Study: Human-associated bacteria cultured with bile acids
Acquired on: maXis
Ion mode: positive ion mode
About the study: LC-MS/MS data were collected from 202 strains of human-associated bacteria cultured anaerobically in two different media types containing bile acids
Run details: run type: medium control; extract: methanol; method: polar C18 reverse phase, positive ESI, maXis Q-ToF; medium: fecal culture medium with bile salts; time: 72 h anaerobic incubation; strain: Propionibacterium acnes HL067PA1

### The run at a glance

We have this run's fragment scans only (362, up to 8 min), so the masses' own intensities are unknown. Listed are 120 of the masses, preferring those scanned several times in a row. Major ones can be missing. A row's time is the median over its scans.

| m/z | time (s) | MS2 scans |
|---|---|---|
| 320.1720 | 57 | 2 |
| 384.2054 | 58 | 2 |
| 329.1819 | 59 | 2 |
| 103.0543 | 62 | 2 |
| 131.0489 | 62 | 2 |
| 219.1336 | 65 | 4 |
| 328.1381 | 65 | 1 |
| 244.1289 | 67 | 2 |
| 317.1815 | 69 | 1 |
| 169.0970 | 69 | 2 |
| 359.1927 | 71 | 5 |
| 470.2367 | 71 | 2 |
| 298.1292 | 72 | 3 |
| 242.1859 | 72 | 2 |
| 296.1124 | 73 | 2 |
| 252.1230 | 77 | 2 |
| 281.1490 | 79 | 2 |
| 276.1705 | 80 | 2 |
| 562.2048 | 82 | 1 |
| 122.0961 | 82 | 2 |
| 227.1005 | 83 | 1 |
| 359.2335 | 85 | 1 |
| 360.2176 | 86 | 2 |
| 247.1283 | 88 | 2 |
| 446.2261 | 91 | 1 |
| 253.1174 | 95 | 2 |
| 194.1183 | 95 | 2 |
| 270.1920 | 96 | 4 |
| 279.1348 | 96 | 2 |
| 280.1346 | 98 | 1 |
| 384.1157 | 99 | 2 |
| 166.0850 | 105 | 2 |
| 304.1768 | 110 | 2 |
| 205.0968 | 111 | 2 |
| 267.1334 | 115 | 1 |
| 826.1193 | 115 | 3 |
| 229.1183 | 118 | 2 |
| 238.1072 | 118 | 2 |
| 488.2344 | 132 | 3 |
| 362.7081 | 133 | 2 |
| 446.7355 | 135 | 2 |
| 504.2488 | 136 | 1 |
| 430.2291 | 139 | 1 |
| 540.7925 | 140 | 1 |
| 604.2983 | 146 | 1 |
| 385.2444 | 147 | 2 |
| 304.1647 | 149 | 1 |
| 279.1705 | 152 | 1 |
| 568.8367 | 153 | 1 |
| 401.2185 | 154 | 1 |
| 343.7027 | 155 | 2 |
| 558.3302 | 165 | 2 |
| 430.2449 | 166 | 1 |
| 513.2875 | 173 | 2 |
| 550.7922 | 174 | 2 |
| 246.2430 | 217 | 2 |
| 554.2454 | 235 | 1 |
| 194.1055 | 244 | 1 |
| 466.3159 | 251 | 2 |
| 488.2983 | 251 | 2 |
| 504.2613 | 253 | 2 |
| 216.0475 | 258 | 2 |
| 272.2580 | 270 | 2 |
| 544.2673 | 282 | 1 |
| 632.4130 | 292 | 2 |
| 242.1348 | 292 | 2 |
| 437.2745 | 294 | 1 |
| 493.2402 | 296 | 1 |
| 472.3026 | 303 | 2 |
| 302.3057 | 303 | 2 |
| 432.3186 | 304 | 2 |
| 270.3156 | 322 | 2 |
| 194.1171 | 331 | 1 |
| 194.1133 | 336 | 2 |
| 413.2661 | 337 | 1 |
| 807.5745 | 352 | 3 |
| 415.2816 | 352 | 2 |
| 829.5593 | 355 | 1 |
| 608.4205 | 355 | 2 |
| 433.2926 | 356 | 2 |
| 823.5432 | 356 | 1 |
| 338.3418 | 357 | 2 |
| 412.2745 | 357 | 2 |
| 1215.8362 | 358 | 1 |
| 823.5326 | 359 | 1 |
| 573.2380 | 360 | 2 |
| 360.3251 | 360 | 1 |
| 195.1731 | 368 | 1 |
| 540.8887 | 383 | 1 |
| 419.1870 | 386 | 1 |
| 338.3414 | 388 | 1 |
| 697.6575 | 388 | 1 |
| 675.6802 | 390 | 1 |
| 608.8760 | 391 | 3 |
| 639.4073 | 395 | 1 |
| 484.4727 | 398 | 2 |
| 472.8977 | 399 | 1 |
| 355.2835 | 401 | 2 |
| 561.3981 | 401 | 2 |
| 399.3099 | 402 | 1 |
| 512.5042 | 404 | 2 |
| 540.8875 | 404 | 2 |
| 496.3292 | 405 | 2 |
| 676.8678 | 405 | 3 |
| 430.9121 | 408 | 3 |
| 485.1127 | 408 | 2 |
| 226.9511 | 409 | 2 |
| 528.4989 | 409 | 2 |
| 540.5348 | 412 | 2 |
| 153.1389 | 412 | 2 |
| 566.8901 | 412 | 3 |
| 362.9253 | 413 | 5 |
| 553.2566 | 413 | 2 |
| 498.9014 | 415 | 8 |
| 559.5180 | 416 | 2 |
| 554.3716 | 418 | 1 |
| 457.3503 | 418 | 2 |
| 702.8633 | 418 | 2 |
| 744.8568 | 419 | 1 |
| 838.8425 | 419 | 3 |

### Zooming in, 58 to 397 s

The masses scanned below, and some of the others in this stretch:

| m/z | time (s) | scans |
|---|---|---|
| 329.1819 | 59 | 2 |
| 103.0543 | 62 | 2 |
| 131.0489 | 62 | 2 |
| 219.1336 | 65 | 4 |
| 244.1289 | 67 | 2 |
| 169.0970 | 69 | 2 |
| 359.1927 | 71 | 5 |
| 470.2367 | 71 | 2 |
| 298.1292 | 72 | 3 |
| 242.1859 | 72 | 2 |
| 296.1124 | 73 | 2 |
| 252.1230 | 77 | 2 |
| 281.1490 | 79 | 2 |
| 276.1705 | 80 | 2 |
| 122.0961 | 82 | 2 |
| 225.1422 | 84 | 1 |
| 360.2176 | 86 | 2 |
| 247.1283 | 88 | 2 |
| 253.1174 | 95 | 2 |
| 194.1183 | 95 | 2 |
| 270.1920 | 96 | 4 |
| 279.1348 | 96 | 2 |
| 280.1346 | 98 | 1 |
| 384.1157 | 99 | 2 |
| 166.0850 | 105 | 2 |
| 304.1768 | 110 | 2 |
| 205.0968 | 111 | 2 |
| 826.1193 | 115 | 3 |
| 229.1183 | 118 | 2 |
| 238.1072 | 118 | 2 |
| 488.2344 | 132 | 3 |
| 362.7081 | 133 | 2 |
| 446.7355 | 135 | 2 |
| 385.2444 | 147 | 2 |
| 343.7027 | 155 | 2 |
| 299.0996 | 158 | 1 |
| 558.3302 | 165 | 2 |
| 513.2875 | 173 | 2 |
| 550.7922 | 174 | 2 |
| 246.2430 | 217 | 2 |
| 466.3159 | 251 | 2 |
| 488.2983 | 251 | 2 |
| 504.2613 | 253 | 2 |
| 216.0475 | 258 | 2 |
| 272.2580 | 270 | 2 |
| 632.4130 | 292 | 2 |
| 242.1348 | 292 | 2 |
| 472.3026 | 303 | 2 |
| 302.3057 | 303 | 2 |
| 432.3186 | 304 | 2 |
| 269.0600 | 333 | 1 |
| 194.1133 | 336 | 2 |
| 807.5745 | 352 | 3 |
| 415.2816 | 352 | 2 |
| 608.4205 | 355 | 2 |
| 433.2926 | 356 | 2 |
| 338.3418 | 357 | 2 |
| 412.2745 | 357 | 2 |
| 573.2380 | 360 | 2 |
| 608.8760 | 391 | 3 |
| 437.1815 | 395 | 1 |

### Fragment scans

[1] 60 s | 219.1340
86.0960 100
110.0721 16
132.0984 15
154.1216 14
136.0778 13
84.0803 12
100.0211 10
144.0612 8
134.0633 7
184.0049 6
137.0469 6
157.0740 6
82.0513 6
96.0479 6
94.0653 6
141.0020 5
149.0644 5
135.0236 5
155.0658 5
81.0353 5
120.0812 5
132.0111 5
Ion C9H19N2O4+, likely [M+H]+ of C9H18N2O4; structure open. Estimated probability 0.75.
Peak formulas, by exact mass:
  84.0803 C5H10N+
  86.0960 C5H12N+
  94.0653 C6H8N+
  120.0812 C8H10N+

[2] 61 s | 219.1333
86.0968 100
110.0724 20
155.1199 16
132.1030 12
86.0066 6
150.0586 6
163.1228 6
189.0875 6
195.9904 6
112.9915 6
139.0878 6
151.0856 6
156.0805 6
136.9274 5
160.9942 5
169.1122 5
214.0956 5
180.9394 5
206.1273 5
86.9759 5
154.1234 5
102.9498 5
Ion formula probably C9H19N2O4+. Estimated probability 0.55.
Peak formulas, by exact mass:
  86.0968 C5H12N+
  151.0856 C8H11N2O+
  189.0875 C7H13N2O4+

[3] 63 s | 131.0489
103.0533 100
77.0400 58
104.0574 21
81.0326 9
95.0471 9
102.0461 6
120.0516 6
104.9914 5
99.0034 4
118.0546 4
The ion is C9H7O+. This scan alone may not settle the call. Estimated probability 0.98.
Peak formulas, by exact mass:
  81.0326 C5H5O+
  103.0533 C8H7+

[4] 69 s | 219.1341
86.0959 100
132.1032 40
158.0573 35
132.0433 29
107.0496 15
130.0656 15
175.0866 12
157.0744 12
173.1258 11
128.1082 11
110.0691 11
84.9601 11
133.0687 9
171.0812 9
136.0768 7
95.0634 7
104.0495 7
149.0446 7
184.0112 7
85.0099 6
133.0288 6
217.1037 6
Ion C9H19N2O4+, likely [M+H]+ of C9H18N2O4; structure open. This scan alone may not settle the call. Estimated probability 0.93.
Structure candidates for C9H18N2O4 [M+H]+, most likely first:
  Serylleucine, CC(C)CC(NC(=O)C(N)CO)C(=O)O (0.17)
  Ser-Ile, CCC(C)C(NC(=O)C(N)CO)C(=O)O (0.05)
  Leu-Ser, CC(C)CC(N)C(=O)NC(CO)C(=O)O (0.03)
  other (0.75)
Peak formulas, by exact mass:
  86.0959 C5H12N+
  104.0495 C7H6N+
  107.0496 C7H7O+
  130.0656 C9H8N+

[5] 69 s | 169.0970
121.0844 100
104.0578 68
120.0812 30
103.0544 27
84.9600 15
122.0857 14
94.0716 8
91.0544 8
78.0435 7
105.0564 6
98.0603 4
Ion formula probably C8H13N2O2+. Some main peaks are unassigned, so the spectrum may be mixed.

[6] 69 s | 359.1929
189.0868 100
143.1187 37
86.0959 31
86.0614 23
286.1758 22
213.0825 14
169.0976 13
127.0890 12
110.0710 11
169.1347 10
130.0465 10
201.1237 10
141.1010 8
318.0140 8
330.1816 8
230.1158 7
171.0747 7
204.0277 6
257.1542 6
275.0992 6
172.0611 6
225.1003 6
Ion formula probably C15H27N4O6+. Estimated probability 0.55.
Peak formulas, by exact mass:
  86.0959 C5H12N+
  110.0710 C5H8N3+
  143.1187 C7H15N2O+
  169.0976 C8H13N2O2+
  172.0611 C7H10NO4+
  189.0868 C7H13N2O4+
  201.1237 C9H17N2O3+
  213.0825 C4H13N4O6+
  275.0992 C9H15N4O6+
  286.1758 C13H24N3O4+

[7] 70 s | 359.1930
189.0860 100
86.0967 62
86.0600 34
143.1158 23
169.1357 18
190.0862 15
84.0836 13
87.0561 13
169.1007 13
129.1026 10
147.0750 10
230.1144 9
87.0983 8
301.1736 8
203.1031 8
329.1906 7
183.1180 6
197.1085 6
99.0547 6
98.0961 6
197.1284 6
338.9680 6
Ion C15H27N4O6+, likely [M+H]+ of C15H26N4O6; structure open. Estimated probability 0.90. Class: Carboxylic acids and derivatives. This scan alone may not settle the call.
Structure candidates for C15H26N4O6 [M+H]+, most likely first:
  CC(C)CC(NC(=O)CN)C(=O)N1CC(O)CC1C(=O)NCC(=O)O (in silico) (0.08)
  CCC(C)C(NC(=O)CN)C(=O)N1CC(O)CC1C(=O)NCC(=O)O (in silico) (0.03)
  other (0.89)
Peak formulas, by exact mass:
  86.0600 C4H8NO+
  86.0967 C5H12N+
  87.0561 C3H7N2O+
  98.0961 C6H12N+
  99.0547 C4H7N2O+
  129.1026 C6H13N2O+
  169.1007 C13H13+
  189.0860 C7H13N2O4+
  190.0862 C11H12NO2+
  197.1085 C13H13N2+
  197.1284 C10H17N2O2+
  203.1031 C8H15N2O4+
  230.1144 C9H16N3O4+

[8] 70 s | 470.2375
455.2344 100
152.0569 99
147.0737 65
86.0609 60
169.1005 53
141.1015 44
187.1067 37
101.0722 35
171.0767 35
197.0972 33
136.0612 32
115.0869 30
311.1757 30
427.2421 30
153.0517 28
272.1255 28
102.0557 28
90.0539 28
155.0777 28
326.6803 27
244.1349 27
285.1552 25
By mass alone: 169.1005 C13H13+, 115.0869 C5H11N2O+, 102.0557 C4H8NO2+, 86.0609 C4H8NO+.

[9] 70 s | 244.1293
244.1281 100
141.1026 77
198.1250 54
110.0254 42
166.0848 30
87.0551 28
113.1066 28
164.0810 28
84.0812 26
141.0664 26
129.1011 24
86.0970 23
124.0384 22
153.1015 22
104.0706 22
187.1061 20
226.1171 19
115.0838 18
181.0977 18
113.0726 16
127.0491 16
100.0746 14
The ion is C10H18N3O4+.

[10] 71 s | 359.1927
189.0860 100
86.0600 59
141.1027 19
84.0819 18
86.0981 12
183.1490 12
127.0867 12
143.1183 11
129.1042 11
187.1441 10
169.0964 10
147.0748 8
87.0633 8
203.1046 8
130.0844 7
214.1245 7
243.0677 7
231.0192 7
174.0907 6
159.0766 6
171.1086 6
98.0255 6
Ion C15H27N4O6+, likely [M+H]+ of C15H26N4O6; structure open. Estimated probability 0.92. Class: Carboxylic acids and derivatives. This scan alone may not settle the call.
Structure candidates for C15H26N4O6 [M+H]+, most likely first:
  CC(C)CC(NC(=O)CN)C(=O)N1CC(O)CC1C(=O)NCC(=O)O (in silico) (0.09)
  CCC(C)C(NC(=O)CN)C(=O)N1CC(O)CC1C(=O)NCC(=O)O (in silico) (0.04)
  other (0.87)
Peak formulas, by exact mass:
  86.0600 C4H8NO+
  127.0867 C6H11N2O+
  141.1027 C7H13N2O+
  143.1183 C7H15N2O+
  159.0766 C6H11N2O3+
  169.0964 C8H13N2O2+
  174.0907 C11H12NO+
  183.1490 C10H19N2O+
  187.1441 C9H19N2O2+
  189.0860 C7H13N2O4+

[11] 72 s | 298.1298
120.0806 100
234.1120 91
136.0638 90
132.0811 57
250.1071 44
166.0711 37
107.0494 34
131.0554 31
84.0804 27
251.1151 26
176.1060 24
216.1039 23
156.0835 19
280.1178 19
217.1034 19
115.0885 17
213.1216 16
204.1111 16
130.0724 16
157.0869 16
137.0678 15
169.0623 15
Ion formula probably C14H20NO6+. This scan alone may not settle the call.

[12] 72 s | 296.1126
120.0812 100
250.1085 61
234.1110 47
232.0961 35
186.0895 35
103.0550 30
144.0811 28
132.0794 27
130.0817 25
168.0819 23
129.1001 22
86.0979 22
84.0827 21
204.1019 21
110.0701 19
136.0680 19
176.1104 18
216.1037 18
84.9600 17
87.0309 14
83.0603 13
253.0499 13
Tentatively 2-[[(1R)-1-carboxy-2-phenylethyl]amino]pentanedioic acid, O=C(O)CCC(NC(Cc1ccccc1)C(=O)O)C(=O)O (C14H17NO6, [M+H]+). Estimated probability 0.59.
Structure candidates for C14H17NO6 [M+H]+, most likely first:
  2-[[(1R)-1-carboxy-2-phenylethyl]amino]pentanedioic acid, O=C(O)CCC(NC(Cc1ccccc1)C(=O)O)C(=O)O (0.59)
  other (0.41)
Peak formulas, by exact mass:
  103.0550 C8H7+
  120.0812 C8H10N+
  144.0811 C10H10N+
  204.1019 C12H14NO2+
  232.0961 C13H14NO3+
  234.1110 C13H16NO3+
  250.1085 C13H16NO4+

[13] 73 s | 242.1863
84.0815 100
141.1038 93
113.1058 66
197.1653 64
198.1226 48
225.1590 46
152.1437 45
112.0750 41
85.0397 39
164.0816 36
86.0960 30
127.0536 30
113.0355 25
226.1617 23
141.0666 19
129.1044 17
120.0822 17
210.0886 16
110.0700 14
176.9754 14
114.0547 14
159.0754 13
Ion C12H24N3O2+, likely [M+H]+ of C12H23N3O2; structure open. Estimated probability 0.81.
Structure candidates for C12H23N3O2 [M+H]+, most likely first:
  3-(4-aminobutyl)-6-(2-methylpropyl)piperazine-2,5-dione, CC(C)CC1NC(=O)C(CCCCN)NC1=O (0.27)
  3-(4-aminobutyl)-6-[(2S)-butan-2-yl]piperazine-2,5-dione, CCC(C)C1NC(=O)C(CCCCN)NC1=O (in silico) (0.08)
  other (0.65)
Peak formulas, by exact mass:
  84.0815 C5H10N+
  85.0397 C3H5N2O+
  86.0960 C5H12N+
  112.0750 C6H10NO+
  113.0355 C4H5N2O2+
  114.0547 C5H8NO2+
  127.0536 C10H7+
  141.0666 C6H9N2O2+
  152.1437 C10H18N+
  197.1653 C11H21N2O+
  198.1226 C9H16N3O2+
  225.1590 C12H21N2O2+

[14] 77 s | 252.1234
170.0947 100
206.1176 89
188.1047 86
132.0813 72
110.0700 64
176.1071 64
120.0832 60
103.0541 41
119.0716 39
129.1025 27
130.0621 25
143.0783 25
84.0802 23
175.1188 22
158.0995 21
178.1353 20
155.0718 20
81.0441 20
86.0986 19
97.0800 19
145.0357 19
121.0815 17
Ion formula probably C13H18NO4+. This scan alone may not settle the call.

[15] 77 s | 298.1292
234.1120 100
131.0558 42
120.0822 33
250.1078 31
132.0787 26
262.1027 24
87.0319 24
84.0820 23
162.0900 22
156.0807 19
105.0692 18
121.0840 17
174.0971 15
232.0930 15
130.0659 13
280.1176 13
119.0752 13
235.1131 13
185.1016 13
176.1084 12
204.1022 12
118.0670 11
Ion C14H20NO6+, likely [M+H]+ of C14H19NO6; structure open. This scan alone may not settle the call. Estimated probability 0.86.
Structure candidates for C14H19NO6 [M+H]+, most likely first:
  O=C(O)C(Cc1ccccc1)NCC(=O)C(O)C(O)CO (0.09)
  O=C(O)C(Cc1ccccc1)NCC1(O)OCC(O)C1O (0.07)
  O=CC(NC(Cc1ccccc1)C(=O)O)C(O)C(O)CO (in silico) (0.04)
  other (0.80)
Peak formulas, by exact mass:
  105.0692 C8H9+
  130.0659 C9H8N+
  156.0807 C11H10N+
  204.1022 C12H14NO2+
  234.1120 C13H16NO3+
  250.1078 C13H16NO4+
  280.1176 C14H18NO5+

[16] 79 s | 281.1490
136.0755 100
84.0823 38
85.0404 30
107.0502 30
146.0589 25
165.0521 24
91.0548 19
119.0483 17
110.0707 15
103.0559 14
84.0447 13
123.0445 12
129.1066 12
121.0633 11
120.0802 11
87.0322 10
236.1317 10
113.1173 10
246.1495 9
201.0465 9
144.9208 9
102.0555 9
Ion C14H21N2O4+, likely [M+H]+ of C14H20N2O4; structure open. Estimated probability 0.88.
Peak formulas, by exact mass:
  84.0447 C4H6NO+
  85.0404 C3H5N2O+
  91.0548 C7H7+
  102.0555 C4H8NO2+
  119.0483 C8H7O+
  120.0802 C8H10N+
  123.0445 C7H7O2+
  136.0755 C8H10NO+

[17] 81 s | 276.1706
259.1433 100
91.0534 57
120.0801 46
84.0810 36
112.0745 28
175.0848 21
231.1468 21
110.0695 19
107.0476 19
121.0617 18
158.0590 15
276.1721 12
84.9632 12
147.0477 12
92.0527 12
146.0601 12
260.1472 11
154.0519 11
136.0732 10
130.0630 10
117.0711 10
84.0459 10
Ion C15H22N3O2+, likely [M+H]+ of C15H21N3O2; structure open. Estimated probability 0.80.
Structure candidates for C15H21N3O2 [M+H]+, most likely first:
  3-(4-aminobutyl)-6-benzylpiperazine-2,5-dione, NCCCCC1NC(=O)C(Cc2ccccc2)NC1=O (0.10)
  CNC(=O)c1ccc(CN2CCC(C(N)=O)CC2)cc1 (in silico) (0.04)
  other (0.86)
Peak formulas, by exact mass:
  84.0810 C5H10N+
  91.0534 C7H7+
  107.0476 C5H5N3+•
  120.0801 C8H10N+
  146.0601 C9H8NO+
  158.0590 C10H8NO+
  259.1433 C15H19N2O2+
  276.1721 precursor

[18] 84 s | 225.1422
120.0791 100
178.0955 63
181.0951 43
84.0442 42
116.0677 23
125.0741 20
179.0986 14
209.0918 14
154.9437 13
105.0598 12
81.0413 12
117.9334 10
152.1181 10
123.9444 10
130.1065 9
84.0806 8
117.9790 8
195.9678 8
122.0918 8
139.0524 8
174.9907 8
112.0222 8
By mass alone: 84.0806 C5H10N+.

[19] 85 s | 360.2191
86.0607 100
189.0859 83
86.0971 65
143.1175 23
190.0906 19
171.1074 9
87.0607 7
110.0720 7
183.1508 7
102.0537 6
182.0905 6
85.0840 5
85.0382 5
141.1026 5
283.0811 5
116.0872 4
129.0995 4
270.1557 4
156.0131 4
Ion formula probably C21H30NO4+. This scan alone may not settle the call. Estimated probability 0.77.
Peak formulas, by exact mass:
  86.0607 C4H8NO+
  86.0971 C5H12N+

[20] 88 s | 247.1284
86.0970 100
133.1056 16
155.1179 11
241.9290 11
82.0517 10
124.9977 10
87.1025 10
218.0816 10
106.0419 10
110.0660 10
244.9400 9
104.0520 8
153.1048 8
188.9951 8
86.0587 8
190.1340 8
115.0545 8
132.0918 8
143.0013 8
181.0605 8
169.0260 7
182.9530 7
Ion C10H19N2O5+, likely [M+H]+ of C10H18N2O5; structure open. This scan alone may not settle the call. Estimated probability 0.73.
Peak formulas, by exact mass:
  86.0970 C5H12N+
  115.0545 C9H7+
  124.9977 C4HN2O3+
  155.1179 C8H15N2O+
  181.0605 C8H9N2O3+

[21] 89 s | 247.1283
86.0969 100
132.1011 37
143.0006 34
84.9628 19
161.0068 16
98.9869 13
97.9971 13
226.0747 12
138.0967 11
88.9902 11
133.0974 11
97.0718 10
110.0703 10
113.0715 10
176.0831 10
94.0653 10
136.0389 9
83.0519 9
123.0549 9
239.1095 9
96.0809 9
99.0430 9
Tentatively aspartylleucine, CC(C)CC(NC(=O)C(N)CC(=O)O)C(=O)O or a related isomer (C10H18N2O5, [M+H]+). This scan alone may not settle the call. Estimated probability 0.52.
Structure candidates for C10H18N2O5 [M+H]+, most likely first:
  aspartylleucine, CC(C)CC(NC(=O)C(N)CC(=O)O)C(=O)O (0.35)
  Asp-Ile, CCC(C)C(NC(=O)C(N)CC(=O)O)C(=O)O (0.08)
  Leu-Asp, CC(C)CC(N)C(=O)NC(CC(=O)O)C(=O)O (0.04)
  2-[(2-amino-3-carboxypropanoyl)amino]hexanoic acid, CCCCC(NC(=O)C(N)CC(=O)O)C(=O)O (0.03)
  beta-Aspartylleucine, CC(C)CC(NC(=O)CC(N)C(=O)O)C(=O)O (0.03)
  other (0.47)
Peak formulas, by exact mass:
  86.0969 C5H12N+
  94.0653 C6H8N+
  96.0809 C6H10N+
  113.0715 C5H9N2O+
  123.0549 C6H7N2O+
  132.1011 C6H14NO2+
  133.0974 C5H13N2O2+
  136.0389 C7H6NO2+

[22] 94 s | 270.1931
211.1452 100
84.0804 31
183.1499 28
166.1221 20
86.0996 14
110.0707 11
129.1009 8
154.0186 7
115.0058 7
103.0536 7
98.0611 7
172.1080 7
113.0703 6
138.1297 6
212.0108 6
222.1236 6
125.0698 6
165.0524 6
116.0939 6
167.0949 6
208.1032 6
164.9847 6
Ion formula probably C12H24N5O2+. This scan alone may not settle the call. Estimated probability 0.72.
Structure candidates for C12H23N5O2 [M+H]+, most likely first:
  cyclo(L-Leu-Arg), CC(C)CC1NC(=O)C(CCCNC(=N)N)NC1=O (0.25)
  CCC(C)C1NC(=O)C(CCCNC(=N)N)NC1=O (in silico) (0.03)
  other (0.72)
Peak formulas, by exact mass:
  84.0804 C5H10N+
  103.0536 C8H7+
  110.0707 C5H8N3+
  113.0703 C5H9N2O+
  166.1221 C10H16NO+
  172.1080 C7H14N3O2+
  183.1499 C10H19N2O+
  211.1452 C11H19N2O2+

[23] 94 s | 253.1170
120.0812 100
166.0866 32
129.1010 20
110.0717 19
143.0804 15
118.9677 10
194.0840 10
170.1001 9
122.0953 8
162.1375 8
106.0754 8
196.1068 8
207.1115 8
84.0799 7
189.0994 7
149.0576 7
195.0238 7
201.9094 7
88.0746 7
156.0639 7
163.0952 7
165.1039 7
Tentatively Ser-phe, NC(CO)C(=O)NC(Cc1ccccc1)C(=O)O or a related isomer (C12H16N2O4, [M+H]+). This scan alone may not settle the call. Estimated probability 0.58.
Structure candidates for C12H16N2O4 [M+H]+, most likely first:
  Ser-phe, NC(CO)C(=O)NC(Cc1ccccc1)C(=O)O (0.12)
  H-Phe-Ser-OH, NC(Cc1ccccc1)C(=O)NC(CO)C(=O)O (0.04)
  other (0.84)
Peak formulas, by exact mass:
  84.0799 C5H10N+
  120.0812 C8H10N+
  166.0866 C9H12NO2+
  207.1115 C11H15N2O2+

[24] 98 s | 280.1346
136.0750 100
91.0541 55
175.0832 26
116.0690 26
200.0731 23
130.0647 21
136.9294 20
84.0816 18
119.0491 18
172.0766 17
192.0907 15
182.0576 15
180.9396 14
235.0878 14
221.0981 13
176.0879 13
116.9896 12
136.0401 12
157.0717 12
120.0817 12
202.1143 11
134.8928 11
Ion formula probably C18H18NO2+. This scan alone may not settle the call.

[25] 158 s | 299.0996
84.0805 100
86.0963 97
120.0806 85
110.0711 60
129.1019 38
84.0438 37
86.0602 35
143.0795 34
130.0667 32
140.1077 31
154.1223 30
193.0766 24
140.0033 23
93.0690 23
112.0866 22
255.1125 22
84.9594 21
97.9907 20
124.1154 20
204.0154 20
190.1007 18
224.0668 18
Ion formula probably C14H16N2NaO4+. Another ion of the same compound would help confirm this. Estimated probability 0.80.
Peak formulas, by exact mass:
  84.0438 C4H6NO+
  84.0805 C5H10N+
  86.0602 C4H8NO+
  86.0963 C5H12N+
  93.0690 C7H9+
  120.0806 C8H10N+
  129.1019 C6H13N2O+
  140.1077 C8H14NO+
  193.0766 C13H9N2+
  224.0668 C12H11NNaO2+

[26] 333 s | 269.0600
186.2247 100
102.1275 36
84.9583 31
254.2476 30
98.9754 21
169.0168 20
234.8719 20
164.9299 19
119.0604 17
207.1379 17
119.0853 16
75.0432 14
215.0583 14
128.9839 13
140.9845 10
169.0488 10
By mass alone: 119.0853 C9H11+, 119.0604 C7H7N2+, 75.0432 C3H7O2+.

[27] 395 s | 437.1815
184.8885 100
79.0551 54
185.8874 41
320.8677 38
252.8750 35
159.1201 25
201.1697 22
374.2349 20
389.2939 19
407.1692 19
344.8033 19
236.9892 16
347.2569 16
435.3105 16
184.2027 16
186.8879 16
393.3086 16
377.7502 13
Mass differences fit CH2O to 407.1692. By mass alone: 79.0551 C6H7+.

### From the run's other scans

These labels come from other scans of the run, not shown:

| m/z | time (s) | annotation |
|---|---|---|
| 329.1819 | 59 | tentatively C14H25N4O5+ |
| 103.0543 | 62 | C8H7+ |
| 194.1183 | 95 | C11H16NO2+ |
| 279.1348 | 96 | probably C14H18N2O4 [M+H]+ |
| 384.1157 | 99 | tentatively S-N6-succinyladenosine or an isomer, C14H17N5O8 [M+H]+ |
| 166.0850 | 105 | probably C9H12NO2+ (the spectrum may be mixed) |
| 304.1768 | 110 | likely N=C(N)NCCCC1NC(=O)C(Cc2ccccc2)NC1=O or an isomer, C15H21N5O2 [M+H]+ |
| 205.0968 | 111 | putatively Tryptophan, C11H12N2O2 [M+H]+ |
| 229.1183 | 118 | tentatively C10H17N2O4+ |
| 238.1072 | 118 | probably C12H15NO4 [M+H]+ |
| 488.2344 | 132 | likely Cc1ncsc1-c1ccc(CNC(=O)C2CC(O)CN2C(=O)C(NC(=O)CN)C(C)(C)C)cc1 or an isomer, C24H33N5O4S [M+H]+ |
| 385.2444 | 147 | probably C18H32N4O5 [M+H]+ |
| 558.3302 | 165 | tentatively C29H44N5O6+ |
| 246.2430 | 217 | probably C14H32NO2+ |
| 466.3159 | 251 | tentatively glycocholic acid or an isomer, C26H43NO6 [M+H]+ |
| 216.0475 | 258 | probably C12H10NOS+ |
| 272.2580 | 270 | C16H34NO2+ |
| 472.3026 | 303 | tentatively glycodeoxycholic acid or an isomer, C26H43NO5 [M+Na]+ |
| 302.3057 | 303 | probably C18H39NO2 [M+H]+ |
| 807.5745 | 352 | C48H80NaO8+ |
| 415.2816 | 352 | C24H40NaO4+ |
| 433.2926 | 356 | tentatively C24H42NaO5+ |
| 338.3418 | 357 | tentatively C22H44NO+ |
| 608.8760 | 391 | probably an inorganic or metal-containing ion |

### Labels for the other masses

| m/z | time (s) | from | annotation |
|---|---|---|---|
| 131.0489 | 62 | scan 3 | probably C9H7O+ |
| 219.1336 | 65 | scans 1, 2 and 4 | probably C9H18N2O4 [M+H]+ |
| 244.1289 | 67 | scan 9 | probably C10H18N3O4+ |
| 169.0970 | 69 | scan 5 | tentatively C8H13N2O2+ (the spectrum may be mixed) |
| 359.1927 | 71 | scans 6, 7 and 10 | probably C15H26N4O6 [M+H]+ |
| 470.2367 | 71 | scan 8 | unassigned |
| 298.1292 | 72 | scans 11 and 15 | probably C14H19NO6 [M+H]+ |
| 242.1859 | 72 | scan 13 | probably C12H23N3O2 [M+H]+ |
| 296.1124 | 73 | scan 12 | tentatively 2-[[(1R)-1-carboxy-2-phenylethyl]amino]pentanedioic acid, C14H17NO6 [M+H]+ |
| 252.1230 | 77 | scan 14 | tentatively C13H18NO4+ |
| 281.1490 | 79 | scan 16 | probably C14H20N2O4 [M+H]+ |
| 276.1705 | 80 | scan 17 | probably C15H21N3O2 [M+H]+ |
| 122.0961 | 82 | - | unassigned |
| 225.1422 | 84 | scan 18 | unassigned |
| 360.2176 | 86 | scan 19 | tentatively C21H30NO4+ |
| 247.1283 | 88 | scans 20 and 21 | tentatively aspartylleucine or an isomer, C10H18N2O5 [M+H]+ |
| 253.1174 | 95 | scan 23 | tentatively Ser-phe or an isomer, C12H16N2O4 [M+H]+ |
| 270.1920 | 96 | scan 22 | tentatively C12H24N5O2+ |
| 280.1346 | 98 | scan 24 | tentatively C18H18NO2+ |
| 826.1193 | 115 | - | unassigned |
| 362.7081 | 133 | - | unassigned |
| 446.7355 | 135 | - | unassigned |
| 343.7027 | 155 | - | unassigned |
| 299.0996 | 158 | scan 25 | tentatively C14H16N2NaO4+ |
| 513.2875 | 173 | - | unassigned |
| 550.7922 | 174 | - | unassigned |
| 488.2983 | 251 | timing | probably [M+Na]+ of the molecule that gives 466.3159 (tentatively glycocholic acid or an isomer) |
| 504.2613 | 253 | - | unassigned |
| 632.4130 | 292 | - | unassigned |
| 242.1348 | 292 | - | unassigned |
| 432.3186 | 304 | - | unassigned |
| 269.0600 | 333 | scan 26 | unassigned |
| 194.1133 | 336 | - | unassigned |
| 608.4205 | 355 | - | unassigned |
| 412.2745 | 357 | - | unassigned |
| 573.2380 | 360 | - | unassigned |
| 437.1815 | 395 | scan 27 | unassigned |

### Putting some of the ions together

- At 251 s, 2 masses probably come from one molecule, tentatively glycocholic acid or an isomer (C26H43NO6): 466.3159 [M+H]+ and 488.2983 [M+Na]+.